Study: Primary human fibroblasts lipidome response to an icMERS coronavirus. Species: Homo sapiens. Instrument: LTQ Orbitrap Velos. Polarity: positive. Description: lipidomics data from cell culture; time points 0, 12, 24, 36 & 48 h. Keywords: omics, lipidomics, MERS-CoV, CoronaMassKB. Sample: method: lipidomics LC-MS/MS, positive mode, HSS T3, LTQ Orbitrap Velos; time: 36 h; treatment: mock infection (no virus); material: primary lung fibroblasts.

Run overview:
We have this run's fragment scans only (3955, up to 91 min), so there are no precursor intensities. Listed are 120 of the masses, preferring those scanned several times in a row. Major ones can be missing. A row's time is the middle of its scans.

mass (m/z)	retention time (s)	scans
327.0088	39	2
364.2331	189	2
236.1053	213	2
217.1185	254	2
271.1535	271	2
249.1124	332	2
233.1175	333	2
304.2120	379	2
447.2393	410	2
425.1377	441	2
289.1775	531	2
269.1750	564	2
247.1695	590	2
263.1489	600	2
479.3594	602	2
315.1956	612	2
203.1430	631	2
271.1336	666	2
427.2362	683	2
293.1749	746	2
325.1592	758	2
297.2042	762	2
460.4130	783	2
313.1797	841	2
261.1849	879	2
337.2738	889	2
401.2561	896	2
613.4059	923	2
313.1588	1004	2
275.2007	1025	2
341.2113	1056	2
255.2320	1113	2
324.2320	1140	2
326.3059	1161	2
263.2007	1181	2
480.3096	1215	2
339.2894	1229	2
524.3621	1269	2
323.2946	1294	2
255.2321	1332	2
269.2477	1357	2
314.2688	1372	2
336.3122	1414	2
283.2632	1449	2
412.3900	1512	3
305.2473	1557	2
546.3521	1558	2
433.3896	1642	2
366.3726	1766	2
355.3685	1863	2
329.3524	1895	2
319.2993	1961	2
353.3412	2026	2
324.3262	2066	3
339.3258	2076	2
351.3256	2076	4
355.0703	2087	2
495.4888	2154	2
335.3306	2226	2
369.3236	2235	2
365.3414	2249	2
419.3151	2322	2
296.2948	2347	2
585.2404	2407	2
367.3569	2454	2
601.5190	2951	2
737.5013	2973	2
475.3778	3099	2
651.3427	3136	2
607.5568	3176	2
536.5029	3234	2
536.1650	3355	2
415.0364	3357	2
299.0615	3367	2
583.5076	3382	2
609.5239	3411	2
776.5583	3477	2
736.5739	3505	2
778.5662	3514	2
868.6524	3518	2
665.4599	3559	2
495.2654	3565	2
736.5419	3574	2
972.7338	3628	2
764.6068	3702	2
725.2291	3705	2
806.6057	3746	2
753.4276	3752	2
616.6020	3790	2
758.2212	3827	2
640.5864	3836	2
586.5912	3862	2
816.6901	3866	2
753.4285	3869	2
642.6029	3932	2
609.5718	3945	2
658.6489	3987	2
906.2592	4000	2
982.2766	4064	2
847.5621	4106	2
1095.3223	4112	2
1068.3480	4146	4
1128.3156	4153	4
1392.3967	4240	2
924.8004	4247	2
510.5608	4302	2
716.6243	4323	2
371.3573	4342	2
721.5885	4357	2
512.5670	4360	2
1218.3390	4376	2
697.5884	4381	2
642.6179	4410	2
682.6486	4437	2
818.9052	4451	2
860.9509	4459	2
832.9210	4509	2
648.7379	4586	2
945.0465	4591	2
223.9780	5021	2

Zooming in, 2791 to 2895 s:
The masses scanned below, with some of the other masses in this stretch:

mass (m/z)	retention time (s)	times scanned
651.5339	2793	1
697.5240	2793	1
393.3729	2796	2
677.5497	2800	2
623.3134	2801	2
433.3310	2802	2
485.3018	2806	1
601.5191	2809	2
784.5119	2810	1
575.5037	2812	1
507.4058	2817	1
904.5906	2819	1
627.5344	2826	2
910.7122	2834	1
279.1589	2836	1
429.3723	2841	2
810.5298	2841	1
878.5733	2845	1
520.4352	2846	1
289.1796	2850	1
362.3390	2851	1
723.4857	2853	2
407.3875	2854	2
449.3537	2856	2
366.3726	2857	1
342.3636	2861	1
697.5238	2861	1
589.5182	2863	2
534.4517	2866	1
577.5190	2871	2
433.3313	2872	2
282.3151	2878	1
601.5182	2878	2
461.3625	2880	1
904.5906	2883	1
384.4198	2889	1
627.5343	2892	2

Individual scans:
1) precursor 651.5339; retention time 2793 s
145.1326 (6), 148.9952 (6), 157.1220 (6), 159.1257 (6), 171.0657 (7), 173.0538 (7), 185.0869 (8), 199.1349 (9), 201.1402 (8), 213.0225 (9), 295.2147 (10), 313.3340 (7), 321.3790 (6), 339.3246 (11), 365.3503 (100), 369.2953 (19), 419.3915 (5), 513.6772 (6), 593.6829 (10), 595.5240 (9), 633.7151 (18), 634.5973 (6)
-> Tentative composition C43H71O4+. A better scan would help confirm this. Some main peaks are unassigned, so the spectrum may be mixed.

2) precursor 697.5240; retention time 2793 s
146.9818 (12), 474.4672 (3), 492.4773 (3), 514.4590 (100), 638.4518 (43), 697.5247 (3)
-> Lipid SM 32:1;O2 (C37H75N2O6P, [M+Na]+); chains and positions are not fixed.
Peak formulas, by exact mass: 146.9818 C2H5NaO4P+ | 514.4590 C32H61NNaO2+ | 638.4518 C34H66NNaO6P+ (loss of C3H9N) | 697.5247 precursor

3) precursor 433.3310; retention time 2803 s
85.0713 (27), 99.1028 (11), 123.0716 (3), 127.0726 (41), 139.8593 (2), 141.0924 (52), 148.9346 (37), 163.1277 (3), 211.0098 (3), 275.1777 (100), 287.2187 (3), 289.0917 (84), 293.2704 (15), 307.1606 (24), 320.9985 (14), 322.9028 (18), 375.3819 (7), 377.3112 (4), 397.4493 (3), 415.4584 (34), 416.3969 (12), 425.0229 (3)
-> Tentative composition C27H45O4+. A better scan would help confirm this. Some main peaks are unassigned, so the spectrum may be mixed.

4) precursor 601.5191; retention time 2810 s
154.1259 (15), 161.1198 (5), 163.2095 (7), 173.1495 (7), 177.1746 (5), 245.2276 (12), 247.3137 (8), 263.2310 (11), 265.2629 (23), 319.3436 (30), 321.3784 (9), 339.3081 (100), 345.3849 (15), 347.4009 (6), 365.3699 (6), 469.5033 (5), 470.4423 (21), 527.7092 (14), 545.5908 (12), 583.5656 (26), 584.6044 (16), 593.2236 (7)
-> Tentative composition C39H69O4+. Some main peaks are unassigned, so the spectrum may be mixed.

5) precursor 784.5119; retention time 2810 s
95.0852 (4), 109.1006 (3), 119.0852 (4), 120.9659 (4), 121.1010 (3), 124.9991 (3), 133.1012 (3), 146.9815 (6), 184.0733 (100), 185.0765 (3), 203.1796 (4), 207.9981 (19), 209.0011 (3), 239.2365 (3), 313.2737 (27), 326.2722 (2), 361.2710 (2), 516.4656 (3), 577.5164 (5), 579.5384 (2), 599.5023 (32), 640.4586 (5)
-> Ion C42H75NO10P+, likely [M+H]+ of C42H74NO10P; structure open. Likely class: Glycerophospholipids.
Peak formulas, by exact mass: 184.0733 C5H15NO4P+ | 313.2737 C19H37O3+ | 599.5023 C39H67O4+ | 640.4586 C39H62NO6+

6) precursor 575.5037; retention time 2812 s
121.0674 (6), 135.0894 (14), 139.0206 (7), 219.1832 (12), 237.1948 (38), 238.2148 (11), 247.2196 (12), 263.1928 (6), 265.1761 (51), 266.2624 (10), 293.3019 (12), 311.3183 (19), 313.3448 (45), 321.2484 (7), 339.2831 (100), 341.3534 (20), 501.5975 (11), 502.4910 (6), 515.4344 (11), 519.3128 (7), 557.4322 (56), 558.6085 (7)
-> Tentative composition C37H67O4+. A better scan would help confirm this. Some main peaks are unassigned, so the spectrum may be mixed.

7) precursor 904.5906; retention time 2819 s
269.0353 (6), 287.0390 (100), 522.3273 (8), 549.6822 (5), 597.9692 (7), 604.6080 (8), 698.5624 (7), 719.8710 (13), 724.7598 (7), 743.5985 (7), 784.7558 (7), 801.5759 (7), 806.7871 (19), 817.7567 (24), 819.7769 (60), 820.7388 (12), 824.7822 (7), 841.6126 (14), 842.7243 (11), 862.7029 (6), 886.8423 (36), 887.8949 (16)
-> Tentatively the lipid PI 38:4 (C47H83O13P, [M+NH4]+). Some main peaks are unassigned, so the spectrum may be mixed.

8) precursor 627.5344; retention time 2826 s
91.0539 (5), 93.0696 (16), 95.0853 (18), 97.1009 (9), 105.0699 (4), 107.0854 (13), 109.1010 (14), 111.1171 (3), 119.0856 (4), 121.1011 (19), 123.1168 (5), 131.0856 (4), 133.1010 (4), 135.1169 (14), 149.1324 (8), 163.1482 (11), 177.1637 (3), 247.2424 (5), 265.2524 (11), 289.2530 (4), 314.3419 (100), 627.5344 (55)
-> Tentative composition C41H71O4+.
Peak formulas, by exact mass: 91.0539 C7H7+ | 93.0696 C7H9+ | 95.0853 C7H11+ | 97.1009 C7H13+ | 105.0699 C8H9+ | 107.0854 C8H11+ | 109.1010 C8H13+ | 119.0856 C9H11+ | 121.1011 C9H13+ | 123.1168 C9H15+ | 131.0856 C10H11+ | 135.1169 C10H15+ | 149.1324 C11H17+ | 163.1482 C12H19+ | 247.2424 C18H31+ | 265.2524 C18H33O+ | 627.5344 precursor

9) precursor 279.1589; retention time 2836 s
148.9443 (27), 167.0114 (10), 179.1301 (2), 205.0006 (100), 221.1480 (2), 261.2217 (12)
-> Ion formula C16H23O4+; adduct and structure open. A better scan would help confirm this. Some main peaks are unassigned, so the spectrum may be mixed.

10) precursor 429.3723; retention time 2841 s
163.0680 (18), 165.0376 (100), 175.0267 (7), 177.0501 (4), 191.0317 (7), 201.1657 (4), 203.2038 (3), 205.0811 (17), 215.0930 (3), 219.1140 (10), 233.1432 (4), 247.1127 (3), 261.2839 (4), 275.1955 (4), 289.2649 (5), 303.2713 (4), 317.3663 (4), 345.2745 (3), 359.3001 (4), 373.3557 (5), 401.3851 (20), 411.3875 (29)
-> Ion formula C29H49O2+; adduct and structure open. A better scan would help confirm this. Some main peaks are unassigned, so the spectrum may be mixed.

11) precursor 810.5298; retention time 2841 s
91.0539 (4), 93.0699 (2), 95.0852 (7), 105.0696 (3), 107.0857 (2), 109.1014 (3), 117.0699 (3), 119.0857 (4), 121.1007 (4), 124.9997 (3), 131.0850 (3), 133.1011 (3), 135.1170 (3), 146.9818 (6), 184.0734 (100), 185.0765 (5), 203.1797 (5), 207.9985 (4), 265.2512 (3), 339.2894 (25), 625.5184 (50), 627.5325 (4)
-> Ion C44H77NO10P+, likely [M+H]+ of C44H76NO10P; structure open. Likely class: Glycerophospholipids.
Peak formulas, by exact mass: 95.0852 C7H11+ | 119.0857 C9H11+ | 121.1007 C9H13+ | 184.0734 C5H15NO4P+ | 203.1797 C15H23+ | 339.2894 C21H39O3+ | 627.5325 C41H71O4+

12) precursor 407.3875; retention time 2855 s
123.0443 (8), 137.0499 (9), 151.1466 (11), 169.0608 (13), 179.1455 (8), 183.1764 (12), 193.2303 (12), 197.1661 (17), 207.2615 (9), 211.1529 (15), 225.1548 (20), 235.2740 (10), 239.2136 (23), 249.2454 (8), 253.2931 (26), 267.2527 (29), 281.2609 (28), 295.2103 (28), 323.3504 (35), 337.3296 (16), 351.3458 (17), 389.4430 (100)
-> Ion formula C27H51O2+; adduct and structure open. A better scan would help confirm this. Some main peaks are unassigned, so the spectrum may be mixed.

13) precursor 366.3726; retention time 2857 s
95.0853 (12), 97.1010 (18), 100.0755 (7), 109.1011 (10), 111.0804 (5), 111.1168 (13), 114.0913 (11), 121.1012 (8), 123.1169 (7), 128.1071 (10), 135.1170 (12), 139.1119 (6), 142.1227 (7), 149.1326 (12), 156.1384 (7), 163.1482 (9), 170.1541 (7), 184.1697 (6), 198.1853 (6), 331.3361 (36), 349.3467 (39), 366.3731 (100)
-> Ion C24H48NO+, likely [M+H]+ of C24H47NO; structure open. Likely class: Fatty Acyls.
Peak formulas, by exact mass: 95.0853 C7H11+ | 97.1010 C7H13+ | 100.0755 C5H10NO+ | 109.1011 C8H13+ | 111.0804 C7H11O+ | 111.1168 C8H15+ | 114.0913 C6H12NO+ | 121.1012 C9H13+ | 123.1169 C9H15+ | 128.1071 C7H14NO+ | 135.1170 C10H15+ | 139.1119 C9H15O+ | 142.1227 C8H16NO+ | 149.1326 C11H17+ | 156.1384 C9H18NO+ | 163.1482 C12H19+ | 170.1541 C10H20NO+ | 184.1697 C11H22NO+ | 198.1853 C12H24NO+ | 331.3361 C24H43+ (loss of H2O + NH3) | 349.3467 C24H45O+ (loss of NH3) | 366.3731 precursor

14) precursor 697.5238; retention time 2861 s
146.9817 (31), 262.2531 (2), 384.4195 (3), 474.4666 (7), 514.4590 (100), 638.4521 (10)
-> Lipid SM 32:1;O2 (C37H75N2O6P, [M+Na]+); chains and positions are not fixed.
Peak formulas, by exact mass: 146.9817 C2H5NaO4P+ | 514.4590 C32H61NNaO2+ | 638.4521 C34H66NNaO6P+ (loss of C3H9N)

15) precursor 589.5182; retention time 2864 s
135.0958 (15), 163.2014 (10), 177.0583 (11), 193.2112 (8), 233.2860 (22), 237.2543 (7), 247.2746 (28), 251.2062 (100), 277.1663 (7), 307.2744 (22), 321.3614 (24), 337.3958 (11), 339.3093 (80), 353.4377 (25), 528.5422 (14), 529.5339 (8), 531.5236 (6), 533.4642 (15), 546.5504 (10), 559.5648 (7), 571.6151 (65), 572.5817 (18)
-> Tentative composition C38H69O4+.

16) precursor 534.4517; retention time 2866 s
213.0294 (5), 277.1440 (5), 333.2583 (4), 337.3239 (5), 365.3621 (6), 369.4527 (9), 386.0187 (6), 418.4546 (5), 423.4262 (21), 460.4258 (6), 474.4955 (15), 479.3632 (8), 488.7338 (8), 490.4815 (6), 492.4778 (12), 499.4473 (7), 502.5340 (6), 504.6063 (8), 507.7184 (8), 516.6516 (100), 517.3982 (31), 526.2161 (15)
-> Tentative composition C33H60NO4+. A better scan would help confirm this. Some main peaks are unassigned, so the spectrum may be mixed.

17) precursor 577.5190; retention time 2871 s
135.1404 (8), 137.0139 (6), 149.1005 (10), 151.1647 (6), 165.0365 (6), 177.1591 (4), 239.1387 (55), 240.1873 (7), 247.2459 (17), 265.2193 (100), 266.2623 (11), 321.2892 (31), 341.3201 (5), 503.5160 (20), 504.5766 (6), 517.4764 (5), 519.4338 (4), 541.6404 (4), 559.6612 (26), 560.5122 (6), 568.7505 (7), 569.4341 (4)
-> Ion formula C37H69O4+; adduct and structure open. A better scan would help confirm this.

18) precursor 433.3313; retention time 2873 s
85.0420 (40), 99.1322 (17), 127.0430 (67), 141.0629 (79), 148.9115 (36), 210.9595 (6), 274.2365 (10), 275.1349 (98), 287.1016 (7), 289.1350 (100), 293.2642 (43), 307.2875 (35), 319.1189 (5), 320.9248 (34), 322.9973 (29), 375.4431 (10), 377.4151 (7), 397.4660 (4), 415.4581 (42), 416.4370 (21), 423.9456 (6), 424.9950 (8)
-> Tentative composition C27H45O4+. A better scan would help confirm this. Some main peaks are unassigned, so the spectrum may be mixed.

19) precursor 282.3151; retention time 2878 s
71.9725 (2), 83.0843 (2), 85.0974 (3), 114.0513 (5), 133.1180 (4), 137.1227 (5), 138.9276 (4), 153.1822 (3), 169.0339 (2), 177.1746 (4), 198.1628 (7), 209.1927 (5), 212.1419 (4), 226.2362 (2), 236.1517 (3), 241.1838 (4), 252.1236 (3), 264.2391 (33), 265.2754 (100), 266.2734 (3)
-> Tentative composition C19H40N+.

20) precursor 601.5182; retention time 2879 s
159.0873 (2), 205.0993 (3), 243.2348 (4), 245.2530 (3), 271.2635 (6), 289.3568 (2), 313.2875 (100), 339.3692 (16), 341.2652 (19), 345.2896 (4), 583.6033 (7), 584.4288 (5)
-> Ion formula C39H69O4+; adduct and structure open. A better scan would help confirm this.

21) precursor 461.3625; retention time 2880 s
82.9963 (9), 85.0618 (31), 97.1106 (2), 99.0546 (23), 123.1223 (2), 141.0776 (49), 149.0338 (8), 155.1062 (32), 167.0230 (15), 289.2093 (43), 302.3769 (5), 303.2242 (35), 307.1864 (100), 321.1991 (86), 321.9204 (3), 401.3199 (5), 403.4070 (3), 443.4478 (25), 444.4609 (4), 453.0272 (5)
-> Ion formula C29H49O4+; adduct and structure open. A better scan would help confirm this. Some main peaks are unassigned, so the spectrum may be mixed.

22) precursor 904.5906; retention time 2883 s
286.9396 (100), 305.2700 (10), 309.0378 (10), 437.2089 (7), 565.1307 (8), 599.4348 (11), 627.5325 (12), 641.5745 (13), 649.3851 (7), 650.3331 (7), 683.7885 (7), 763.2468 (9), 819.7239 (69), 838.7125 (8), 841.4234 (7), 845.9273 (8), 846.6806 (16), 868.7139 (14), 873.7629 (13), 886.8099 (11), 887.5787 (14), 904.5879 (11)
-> Tentative composition C47H87NO13P+. Some main peaks are unassigned, so the spectrum may be mixed.

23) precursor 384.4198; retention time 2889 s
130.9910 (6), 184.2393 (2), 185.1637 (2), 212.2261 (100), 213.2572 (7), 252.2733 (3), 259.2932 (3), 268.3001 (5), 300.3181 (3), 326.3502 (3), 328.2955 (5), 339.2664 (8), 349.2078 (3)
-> Tentative composition C25H54NO+. Some main peaks are unassigned, so the spectrum may be mixed.

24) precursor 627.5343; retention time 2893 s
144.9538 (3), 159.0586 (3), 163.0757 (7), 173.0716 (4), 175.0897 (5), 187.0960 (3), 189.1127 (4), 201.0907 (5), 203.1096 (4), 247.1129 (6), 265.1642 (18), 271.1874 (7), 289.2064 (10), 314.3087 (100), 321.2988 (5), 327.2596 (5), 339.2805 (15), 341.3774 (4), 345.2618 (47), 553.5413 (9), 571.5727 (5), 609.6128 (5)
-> Ion formula C41H71O4+; adduct and structure open. A better scan would help confirm this. Some main peaks are unassigned, so the spectrum may be mixed.

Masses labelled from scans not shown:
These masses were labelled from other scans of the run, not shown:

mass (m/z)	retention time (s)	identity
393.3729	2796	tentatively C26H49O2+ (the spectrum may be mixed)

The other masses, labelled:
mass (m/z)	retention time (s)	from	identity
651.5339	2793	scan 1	tentatively C43H71O4+ (the spectrum may be mixed)
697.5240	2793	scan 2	SM 32:1;O2, C37H75N2O6P [M+Na]+
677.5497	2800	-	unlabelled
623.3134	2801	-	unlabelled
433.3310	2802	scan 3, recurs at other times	tentatively C27H45O4+ (the spectrum may be mixed) (perhaps background, or a peak's tail)
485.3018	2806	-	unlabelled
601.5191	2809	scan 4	tentatively C39H69O4+ (the spectrum may be mixed)
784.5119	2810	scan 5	probably C42H74NO10P [M+H]+
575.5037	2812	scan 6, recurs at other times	tentatively C37H67O4+ (the spectrum may be mixed) (perhaps background, or a peak's tail)
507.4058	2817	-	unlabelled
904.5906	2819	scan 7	tentatively PI 38:4, C47H83O13P [M+NH4]+ (the spectrum may be mixed)
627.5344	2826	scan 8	tentatively C41H71O4+
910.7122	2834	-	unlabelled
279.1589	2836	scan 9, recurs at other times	probably C16H23O4+ (the spectrum may be mixed) (perhaps background, or a peak's tail)
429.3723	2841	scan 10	probably C29H49O2+ (the spectrum may be mixed)
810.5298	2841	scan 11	probably C44H76NO10P [M+H]+
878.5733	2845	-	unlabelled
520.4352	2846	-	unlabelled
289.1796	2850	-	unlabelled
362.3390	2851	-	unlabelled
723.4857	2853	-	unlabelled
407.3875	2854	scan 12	probably C27H51O2+ (the spectrum may be mixed)
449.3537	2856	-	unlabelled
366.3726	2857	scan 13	probably C24H47NO [M+H]+
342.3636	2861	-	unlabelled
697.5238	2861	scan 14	SM 32:1;O2, C37H75N2O6P [M+Na]+
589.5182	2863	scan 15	tentatively C38H69O4+
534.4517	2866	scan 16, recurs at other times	tentatively C33H60NO4+ (the spectrum may be mixed) (perhaps background, or a peak's tail)
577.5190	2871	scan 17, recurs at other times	probably C37H69O4+ (perhaps background, or a peak's tail)
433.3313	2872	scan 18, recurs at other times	tentatively C27H45O4+ (the spectrum may be mixed) (perhaps background, or a peak's tail)
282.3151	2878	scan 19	tentatively C19H40N+
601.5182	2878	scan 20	probably C39H69O4+
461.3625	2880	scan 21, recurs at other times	probably C29H49O4+ (the spectrum may be mixed) (perhaps background, or a peak's tail)
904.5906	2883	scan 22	tentatively C47H87NO13P+ (the spectrum may be mixed)
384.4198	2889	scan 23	tentatively C25H54NO+ (the spectrum may be mixed)
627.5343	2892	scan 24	probably C41H71O4+ (the spectrum may be mixed)